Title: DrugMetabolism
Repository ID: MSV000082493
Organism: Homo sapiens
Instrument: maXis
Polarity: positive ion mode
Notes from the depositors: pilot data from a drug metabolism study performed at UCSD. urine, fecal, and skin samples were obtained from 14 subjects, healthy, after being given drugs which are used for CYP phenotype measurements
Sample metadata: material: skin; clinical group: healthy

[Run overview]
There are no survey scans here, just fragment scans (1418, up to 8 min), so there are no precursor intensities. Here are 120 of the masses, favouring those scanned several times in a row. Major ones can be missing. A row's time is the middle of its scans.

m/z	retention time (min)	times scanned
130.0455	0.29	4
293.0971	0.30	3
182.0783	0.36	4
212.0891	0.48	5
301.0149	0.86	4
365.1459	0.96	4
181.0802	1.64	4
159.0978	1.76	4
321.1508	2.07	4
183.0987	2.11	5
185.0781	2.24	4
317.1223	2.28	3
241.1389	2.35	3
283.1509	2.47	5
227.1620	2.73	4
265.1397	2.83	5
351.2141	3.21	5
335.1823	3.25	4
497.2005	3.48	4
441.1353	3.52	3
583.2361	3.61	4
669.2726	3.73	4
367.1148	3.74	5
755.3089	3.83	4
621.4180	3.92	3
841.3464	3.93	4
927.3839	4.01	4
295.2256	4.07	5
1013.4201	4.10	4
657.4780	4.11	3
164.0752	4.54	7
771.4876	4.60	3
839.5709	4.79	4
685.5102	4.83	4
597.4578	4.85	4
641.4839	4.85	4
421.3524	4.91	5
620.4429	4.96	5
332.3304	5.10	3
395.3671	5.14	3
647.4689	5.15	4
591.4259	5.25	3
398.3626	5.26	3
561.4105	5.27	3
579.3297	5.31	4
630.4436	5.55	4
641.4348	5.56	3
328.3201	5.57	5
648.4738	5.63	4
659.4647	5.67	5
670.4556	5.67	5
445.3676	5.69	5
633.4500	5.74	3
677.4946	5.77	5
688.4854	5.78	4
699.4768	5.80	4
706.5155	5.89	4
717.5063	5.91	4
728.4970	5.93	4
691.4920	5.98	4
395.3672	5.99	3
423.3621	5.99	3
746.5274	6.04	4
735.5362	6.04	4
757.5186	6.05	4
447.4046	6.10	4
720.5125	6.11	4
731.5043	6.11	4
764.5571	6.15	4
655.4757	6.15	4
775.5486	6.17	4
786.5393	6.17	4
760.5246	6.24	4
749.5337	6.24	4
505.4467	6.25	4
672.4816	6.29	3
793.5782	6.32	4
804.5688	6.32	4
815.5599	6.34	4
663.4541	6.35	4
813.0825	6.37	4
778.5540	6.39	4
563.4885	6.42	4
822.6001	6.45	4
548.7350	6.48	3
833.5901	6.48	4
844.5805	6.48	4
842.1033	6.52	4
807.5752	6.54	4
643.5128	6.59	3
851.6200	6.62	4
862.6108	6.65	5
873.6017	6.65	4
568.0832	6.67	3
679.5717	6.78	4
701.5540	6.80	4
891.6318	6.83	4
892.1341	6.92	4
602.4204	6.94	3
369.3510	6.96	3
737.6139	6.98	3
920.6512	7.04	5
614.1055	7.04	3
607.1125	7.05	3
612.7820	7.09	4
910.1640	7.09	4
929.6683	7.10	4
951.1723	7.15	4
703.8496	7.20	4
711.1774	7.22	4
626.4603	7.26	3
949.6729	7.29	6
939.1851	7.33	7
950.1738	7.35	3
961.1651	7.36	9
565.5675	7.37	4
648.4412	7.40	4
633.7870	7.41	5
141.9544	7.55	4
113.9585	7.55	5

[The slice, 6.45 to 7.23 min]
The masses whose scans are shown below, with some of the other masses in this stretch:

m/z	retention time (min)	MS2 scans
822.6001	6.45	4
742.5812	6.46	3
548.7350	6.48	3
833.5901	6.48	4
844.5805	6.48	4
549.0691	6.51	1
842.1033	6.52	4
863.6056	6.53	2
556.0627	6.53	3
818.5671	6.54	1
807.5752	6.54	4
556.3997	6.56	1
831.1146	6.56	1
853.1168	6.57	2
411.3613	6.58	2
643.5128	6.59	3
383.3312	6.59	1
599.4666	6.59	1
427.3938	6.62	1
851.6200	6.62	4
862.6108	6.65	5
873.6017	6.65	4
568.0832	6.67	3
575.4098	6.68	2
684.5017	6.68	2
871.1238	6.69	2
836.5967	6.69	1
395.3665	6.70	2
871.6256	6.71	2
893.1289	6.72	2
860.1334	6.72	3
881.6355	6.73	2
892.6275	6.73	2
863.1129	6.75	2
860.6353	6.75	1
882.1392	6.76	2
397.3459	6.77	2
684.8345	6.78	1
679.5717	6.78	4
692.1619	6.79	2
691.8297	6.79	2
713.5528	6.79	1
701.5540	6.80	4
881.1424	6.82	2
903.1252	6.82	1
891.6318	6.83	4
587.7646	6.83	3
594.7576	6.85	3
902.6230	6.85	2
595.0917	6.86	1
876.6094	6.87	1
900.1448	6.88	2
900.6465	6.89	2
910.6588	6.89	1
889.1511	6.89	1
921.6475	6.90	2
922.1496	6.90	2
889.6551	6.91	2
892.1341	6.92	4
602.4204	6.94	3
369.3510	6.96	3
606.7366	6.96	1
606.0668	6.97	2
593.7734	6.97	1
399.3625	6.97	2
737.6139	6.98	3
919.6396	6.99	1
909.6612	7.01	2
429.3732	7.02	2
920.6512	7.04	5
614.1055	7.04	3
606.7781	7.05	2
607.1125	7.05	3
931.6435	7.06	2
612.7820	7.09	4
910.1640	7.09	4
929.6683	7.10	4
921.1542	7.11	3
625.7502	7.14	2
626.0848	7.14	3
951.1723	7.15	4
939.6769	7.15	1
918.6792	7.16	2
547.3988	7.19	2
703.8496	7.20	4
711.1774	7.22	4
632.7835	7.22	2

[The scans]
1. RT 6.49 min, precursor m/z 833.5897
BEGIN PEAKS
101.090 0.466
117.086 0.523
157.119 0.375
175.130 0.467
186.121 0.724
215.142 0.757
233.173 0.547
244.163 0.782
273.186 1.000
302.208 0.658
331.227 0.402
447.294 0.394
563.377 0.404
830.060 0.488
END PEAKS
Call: Ion formula probably C48H83NO8P+. What was isolated is the M+1 isotope of that ion.

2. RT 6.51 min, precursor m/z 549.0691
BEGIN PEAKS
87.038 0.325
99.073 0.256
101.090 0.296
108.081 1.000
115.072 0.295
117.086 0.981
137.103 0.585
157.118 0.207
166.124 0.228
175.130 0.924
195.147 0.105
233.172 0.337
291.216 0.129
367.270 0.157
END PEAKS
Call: Fragments with one fitting formula: 166.124 C10H16NO+, 108.081 C7H10N+. No formula scored well. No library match.

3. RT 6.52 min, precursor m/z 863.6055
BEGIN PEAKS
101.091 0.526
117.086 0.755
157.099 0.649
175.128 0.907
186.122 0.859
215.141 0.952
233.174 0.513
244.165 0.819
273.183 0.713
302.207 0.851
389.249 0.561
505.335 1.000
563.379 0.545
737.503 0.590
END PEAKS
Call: No formula scored well. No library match.

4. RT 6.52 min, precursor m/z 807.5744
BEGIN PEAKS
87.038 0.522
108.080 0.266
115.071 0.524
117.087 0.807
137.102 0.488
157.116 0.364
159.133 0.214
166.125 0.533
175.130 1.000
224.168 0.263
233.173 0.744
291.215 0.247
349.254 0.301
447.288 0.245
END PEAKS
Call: Ion formula probably C46H81NO8P+. What was isolated is the M+1 isotope of that ion.

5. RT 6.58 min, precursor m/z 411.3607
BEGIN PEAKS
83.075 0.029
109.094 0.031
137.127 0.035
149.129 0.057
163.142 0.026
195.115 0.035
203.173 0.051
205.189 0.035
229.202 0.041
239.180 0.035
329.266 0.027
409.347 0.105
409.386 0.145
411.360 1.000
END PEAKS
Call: Ion formula probably C29H47O+. A better scan would help confirm this.

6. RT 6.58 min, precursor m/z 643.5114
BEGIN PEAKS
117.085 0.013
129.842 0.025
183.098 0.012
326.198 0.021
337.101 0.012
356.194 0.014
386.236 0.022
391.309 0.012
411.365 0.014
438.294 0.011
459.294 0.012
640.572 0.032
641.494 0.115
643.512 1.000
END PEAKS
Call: Ion formula probably C36H69N2O7+. What was isolated is the M+2 isotope of that ion.

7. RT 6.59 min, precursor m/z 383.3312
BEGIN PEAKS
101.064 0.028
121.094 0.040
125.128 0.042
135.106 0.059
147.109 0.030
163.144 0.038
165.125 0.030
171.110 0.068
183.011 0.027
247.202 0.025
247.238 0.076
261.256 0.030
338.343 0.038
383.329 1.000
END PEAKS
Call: Ion formula probably C27H43O+. A better scan would help confirm this.

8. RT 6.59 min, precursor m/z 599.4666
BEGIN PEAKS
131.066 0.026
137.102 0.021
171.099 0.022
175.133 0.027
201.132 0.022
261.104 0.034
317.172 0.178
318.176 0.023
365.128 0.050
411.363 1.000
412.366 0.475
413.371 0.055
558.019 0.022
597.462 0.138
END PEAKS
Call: Fragment formulas: 411.363 C29H47O+, 317.172 C19H25O4+. Likely formula C38H62O5 ([M+H]+, ion C38H63O5+). (p = 0.71).
Possible structures for C38H62O5 [M+H]+ (probability):
  0.15 CCC(CCC(C)C1CCC2C3C(=O)C=C4CC(OC(=O)CCCCCCCC(=O)O)CCC4(C)C3CCC12C)C(C)C (in silico)
  0.85 none of these

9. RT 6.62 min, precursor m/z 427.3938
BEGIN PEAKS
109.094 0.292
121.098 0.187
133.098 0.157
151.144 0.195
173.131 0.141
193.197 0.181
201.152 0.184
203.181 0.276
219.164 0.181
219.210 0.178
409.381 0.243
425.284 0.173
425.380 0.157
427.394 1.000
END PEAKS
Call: Neutral losses: H2O to 409.381. Assigned ions: 409.381 C30H49+, 219.210 C16H27+, 173.131 C13H17+. Ion formula probably C30H51O+.

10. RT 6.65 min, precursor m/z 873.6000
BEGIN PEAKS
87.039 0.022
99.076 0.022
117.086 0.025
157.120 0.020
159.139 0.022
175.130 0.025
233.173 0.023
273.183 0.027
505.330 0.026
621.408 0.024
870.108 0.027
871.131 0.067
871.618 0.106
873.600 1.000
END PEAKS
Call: No formula scored well. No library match.

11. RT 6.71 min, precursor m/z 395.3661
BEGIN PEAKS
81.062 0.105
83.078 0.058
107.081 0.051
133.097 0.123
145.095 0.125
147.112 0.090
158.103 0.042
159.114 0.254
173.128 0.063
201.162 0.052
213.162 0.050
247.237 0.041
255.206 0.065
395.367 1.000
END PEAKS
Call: Ion formula probably C29H47+. A better scan would help confirm this.

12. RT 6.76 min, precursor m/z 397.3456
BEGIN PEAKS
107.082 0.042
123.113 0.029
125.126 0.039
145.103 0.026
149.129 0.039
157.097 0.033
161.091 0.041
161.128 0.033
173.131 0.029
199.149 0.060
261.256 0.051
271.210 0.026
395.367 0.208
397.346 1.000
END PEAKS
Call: Fragments: 261.256 C19H33+, 199.149 C15H19+, 173.131 C13H17+. Ion formula probably C28H45O+.

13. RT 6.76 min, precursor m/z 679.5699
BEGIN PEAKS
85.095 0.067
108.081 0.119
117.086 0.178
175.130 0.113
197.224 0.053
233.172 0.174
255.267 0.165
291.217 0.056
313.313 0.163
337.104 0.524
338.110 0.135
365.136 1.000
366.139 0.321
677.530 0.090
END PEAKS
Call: Ion formula probably C38H79O9+.

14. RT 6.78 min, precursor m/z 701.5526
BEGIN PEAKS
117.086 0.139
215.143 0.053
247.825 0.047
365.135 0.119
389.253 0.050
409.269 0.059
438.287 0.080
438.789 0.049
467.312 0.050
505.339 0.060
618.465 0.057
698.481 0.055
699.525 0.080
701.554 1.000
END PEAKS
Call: Ion formula probably C38H78NaO9+. Another ion of the same compound would help confirm this.

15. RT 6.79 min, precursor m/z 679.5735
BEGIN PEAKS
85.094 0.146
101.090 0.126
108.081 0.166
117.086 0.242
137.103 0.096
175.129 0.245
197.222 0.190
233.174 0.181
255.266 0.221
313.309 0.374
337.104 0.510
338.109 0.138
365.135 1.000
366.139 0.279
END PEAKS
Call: Assigned product ions: 313.309 C20H41O2+, 255.266 C17H35O+, 233.174 C12H25O4+. Ion formula probably C38H79O9+.

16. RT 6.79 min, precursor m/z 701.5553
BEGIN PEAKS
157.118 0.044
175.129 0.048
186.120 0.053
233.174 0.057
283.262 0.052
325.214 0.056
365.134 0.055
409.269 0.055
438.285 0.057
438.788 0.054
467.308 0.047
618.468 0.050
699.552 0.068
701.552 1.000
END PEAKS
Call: Ion formula probably C38H78NaO9+. Another ion of the same compound would help confirm this.

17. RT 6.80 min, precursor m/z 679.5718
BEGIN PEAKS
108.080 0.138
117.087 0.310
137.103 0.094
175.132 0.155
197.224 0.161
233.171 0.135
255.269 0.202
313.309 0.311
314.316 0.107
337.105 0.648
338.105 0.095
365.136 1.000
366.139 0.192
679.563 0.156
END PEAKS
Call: Ion formula probably C38H79O9+.

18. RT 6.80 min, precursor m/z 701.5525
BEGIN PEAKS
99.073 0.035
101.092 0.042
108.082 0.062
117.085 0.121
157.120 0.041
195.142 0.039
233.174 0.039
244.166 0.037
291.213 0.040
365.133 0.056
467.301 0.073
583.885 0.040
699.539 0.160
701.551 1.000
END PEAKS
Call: Ion formula probably C38H78NaO9+. Another ion of the same compound would help confirm this.

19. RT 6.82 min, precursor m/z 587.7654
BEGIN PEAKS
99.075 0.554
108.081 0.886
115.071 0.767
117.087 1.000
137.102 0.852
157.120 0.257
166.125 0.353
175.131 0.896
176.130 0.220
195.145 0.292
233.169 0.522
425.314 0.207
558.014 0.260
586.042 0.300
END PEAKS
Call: Fragments with one fitting formula: 108.081 C7H10N+. No formula scored well. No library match.

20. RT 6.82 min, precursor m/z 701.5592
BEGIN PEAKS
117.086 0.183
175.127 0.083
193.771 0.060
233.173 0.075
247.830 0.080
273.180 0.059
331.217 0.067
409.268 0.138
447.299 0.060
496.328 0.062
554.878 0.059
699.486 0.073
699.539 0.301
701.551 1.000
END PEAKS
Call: Ion formula probably C38H78NaO9+. Another ion of the same compound would help confirm this.

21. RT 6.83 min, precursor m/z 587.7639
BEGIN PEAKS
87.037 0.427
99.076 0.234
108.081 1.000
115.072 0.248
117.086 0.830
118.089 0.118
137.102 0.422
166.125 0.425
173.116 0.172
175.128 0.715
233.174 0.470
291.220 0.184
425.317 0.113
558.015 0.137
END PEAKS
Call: Fragments with one fitting formula: 108.081 C7H10N+. No formula scored well. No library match.

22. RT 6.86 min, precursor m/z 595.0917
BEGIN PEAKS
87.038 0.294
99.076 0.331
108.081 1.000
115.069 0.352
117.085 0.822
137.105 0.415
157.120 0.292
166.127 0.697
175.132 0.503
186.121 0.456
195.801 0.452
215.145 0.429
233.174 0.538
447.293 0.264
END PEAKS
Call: Fragments with one fitting formula: 108.081 C7H10N+. No formula scored well. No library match.

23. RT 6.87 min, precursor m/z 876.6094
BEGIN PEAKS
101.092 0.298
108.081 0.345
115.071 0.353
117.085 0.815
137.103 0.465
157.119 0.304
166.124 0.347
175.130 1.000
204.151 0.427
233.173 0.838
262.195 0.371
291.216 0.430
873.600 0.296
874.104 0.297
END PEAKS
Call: Ion formula probably C48H88NNaO9P+. Another ion of the same compound would help confirm this. Some main peaks are unassigned, so the spectrum may be mixed.

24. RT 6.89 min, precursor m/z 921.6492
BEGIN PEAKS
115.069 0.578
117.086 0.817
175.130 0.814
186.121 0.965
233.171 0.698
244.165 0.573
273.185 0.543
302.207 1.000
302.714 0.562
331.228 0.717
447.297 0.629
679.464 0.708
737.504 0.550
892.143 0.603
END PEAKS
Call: No formula scored well. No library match.

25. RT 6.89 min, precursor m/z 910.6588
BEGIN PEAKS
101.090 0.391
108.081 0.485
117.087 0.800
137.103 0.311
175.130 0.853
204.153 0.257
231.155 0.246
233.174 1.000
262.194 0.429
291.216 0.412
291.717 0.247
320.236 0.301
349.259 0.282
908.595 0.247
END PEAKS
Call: Fragments with one fitting formula: 108.081 C7H10N+. No formula scored well. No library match.

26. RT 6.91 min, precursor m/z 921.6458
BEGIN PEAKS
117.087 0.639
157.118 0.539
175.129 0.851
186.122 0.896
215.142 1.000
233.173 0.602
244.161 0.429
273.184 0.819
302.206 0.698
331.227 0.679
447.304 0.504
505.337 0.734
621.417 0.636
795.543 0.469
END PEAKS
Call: No formula scored well. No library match.

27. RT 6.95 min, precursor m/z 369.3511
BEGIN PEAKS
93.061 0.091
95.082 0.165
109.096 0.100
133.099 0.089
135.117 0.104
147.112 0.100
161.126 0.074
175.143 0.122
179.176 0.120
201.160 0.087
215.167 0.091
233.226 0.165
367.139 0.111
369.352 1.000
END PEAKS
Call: Ion formula C27H45+; adduct and structure open. A better scan would help confirm this.

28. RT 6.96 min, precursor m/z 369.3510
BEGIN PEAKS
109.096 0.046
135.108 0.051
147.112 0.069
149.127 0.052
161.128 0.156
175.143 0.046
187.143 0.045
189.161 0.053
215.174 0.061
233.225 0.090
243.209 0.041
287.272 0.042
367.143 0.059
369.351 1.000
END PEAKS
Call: Assigned ions: 287.272 C21H35+, 243.209 C18H27+, 233.225 C17H29+, 189.161 C14H21+. Ion formula probably C27H45+.

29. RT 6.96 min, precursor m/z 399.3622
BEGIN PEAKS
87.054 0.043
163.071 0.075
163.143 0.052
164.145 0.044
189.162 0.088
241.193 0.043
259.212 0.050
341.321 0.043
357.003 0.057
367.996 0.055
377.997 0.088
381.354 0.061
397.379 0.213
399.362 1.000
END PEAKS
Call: Ion formula probably C28H47O+.

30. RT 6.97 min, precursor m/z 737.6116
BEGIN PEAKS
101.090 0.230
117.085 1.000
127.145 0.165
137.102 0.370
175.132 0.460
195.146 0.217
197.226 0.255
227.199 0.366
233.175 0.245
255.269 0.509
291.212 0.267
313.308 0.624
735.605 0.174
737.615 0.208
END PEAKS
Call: Ion formula probably C41H85O10+. A better scan would help confirm this.

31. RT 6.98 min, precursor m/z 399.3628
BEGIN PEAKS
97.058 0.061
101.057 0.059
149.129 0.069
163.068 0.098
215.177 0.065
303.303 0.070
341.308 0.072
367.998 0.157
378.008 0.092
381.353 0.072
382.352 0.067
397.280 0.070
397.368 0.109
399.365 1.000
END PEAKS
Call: Neutral losses: H2O to 381.353. Ion formula probably C28H47O+. A better scan would help confirm this.

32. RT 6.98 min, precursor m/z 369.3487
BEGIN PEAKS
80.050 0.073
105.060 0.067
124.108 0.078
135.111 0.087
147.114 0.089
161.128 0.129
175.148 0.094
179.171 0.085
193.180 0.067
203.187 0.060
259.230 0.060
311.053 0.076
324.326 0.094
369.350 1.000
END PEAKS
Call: Ion formula probably C27H45+. A better scan would help confirm this.

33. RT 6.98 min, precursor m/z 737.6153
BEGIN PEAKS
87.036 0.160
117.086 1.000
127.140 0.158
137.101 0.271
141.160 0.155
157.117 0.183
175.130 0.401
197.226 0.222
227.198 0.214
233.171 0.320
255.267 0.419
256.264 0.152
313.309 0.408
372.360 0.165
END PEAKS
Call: Ion formula probably C41H85O10+. A better scan would help confirm this. Some main peaks are unassigned, so the spectrum may be mixed.

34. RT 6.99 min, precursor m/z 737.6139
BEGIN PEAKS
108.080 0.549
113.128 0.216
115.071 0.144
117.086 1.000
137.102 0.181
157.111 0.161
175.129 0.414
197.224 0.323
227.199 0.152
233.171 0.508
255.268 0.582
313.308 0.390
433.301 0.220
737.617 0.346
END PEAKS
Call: Ion formula probably C41H85O10+. A better scan would help confirm this. Some main peaks are unassigned, so the spectrum may be mixed.

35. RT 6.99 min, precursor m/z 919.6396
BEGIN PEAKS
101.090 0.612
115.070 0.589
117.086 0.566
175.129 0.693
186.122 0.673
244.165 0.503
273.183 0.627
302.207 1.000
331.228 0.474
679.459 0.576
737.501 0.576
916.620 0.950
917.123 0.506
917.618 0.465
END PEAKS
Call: No formula scored well. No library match.

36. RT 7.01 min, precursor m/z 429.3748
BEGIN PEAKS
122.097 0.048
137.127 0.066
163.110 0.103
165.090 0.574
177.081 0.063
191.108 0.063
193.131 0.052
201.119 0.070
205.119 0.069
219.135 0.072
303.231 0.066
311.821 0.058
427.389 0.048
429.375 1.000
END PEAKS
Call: Ion formula C29H49O2+; adduct and structure open. A better scan would help confirm this. (p = 0.95)

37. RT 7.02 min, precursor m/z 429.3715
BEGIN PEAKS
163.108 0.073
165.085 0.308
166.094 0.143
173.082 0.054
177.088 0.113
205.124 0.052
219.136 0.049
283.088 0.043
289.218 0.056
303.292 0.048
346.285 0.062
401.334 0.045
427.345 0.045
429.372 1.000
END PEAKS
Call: Ion formula probably C29H49O2+.

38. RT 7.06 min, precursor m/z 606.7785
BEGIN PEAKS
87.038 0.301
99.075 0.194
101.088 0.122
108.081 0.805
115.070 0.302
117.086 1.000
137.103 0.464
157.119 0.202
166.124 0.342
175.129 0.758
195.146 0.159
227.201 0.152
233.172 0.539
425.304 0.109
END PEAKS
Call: Fragments with one fitting formula: 166.124 C10H16NO+, 108.081 C7H10N+. No formula scored well. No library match.

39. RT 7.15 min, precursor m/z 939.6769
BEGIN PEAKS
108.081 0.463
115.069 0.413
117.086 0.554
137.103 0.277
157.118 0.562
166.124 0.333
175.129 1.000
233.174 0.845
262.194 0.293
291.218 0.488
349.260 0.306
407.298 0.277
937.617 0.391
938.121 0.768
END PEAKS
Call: Fragments with one fitting formula: 166.124 C10H16NO+, 108.081 C7H10N+. No formula scored well. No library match.

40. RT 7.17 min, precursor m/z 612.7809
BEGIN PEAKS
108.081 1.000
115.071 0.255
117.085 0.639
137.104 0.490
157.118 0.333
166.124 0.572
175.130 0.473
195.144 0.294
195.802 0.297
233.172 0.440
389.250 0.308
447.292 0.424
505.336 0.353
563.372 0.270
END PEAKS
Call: Fragments with one fitting formula: 108.081 C7H10N+. No formula scored well. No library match.

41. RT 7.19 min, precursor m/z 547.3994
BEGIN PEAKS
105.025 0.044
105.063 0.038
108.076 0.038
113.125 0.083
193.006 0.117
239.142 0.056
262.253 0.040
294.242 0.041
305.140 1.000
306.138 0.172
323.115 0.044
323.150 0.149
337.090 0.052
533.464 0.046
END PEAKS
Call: Tentatively Tris(2-ethylhexyl)trimellitate, CCCCC(CC)COC(=O)c1ccc(C(=O)OCC(CC)CCCC)c(C(=O)OCC(CC)CCCC)c1 or a related isomer (C33H54O6, [M+H]+). (p = 0.58). Class: Benzene and substituted derivatives.
Possible structures for C33H54O6 [M+H]+ (probability):
  0.43 Tris(2-ethylhexyl)trimellitate, CCCCC(CC)COC(=O)c1ccc(C(=O)OCC(CC)CCCC)c(C(=O)OCC(CC)CCCC)c1
  0.15 trioctyl benzene-1,2,4-tricarboxylate, CCCCCCCCOC(=O)c1ccc(C(=O)OCCCCCCCC)c(C(=O)OCCCCCCCC)c1
  0.42 none of these

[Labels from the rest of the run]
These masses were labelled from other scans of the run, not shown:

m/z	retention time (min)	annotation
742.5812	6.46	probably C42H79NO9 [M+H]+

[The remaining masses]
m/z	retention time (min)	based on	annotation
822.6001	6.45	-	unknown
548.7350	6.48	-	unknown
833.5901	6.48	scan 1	perhaps an isotope peak of C48H83NO8P+
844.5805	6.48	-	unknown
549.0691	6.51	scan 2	unknown
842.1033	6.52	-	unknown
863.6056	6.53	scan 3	unknown
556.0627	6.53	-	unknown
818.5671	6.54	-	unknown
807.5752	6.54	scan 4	perhaps an isotope peak of C46H81NO8P+
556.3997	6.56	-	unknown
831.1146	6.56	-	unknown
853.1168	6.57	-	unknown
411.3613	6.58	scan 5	tentatively C29H47O+
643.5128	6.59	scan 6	perhaps an isotope peak of C36H69N2O7+
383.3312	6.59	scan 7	tentatively C27H43O+
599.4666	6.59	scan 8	probably C38H62O5 [M+H]+
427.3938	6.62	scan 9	tentatively C30H51O+
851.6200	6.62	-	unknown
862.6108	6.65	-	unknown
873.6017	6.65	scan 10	unknown
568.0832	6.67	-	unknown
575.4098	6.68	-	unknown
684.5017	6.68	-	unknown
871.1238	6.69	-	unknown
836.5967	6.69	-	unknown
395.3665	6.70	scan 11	tentatively C29H47+
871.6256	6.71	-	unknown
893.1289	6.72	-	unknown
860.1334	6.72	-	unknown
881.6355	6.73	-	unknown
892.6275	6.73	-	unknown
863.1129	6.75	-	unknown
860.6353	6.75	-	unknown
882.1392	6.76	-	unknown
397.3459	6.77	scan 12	tentatively C28H45O+
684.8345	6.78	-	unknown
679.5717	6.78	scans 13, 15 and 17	tentatively C38H79O9+
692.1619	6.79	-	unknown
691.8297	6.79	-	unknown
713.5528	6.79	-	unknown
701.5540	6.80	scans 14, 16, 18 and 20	tentatively C38H78NaO9+
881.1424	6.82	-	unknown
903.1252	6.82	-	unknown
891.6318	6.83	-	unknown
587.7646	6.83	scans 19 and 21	unknown
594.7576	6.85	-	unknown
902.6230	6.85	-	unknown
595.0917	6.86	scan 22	unknown
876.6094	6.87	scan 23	tentatively C48H88NNaO9P+ (the spectrum may be mixed)
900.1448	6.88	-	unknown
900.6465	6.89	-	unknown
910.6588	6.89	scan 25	unknown
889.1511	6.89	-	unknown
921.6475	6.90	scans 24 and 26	unknown
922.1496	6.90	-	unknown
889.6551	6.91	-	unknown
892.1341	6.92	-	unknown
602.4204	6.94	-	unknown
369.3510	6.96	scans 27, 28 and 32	probably C27H45+
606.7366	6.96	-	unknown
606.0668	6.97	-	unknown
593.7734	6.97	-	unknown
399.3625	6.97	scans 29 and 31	tentatively C28H47O+
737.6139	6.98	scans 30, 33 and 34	tentatively C41H85O10+
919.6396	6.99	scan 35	unknown
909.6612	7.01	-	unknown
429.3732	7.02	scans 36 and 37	probably C29H49O2+
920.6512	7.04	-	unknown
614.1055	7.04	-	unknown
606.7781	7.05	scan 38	unknown
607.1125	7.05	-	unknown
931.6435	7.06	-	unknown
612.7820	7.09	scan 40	unknown
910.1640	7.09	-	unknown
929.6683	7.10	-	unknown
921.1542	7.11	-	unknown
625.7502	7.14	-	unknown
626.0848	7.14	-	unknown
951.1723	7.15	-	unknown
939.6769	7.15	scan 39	unknown
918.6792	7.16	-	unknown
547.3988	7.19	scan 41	tentatively Tris(2-ethylhexyl)trimellitate or an isomer, C33H54O6 [M+H]+, usually a lab contaminant
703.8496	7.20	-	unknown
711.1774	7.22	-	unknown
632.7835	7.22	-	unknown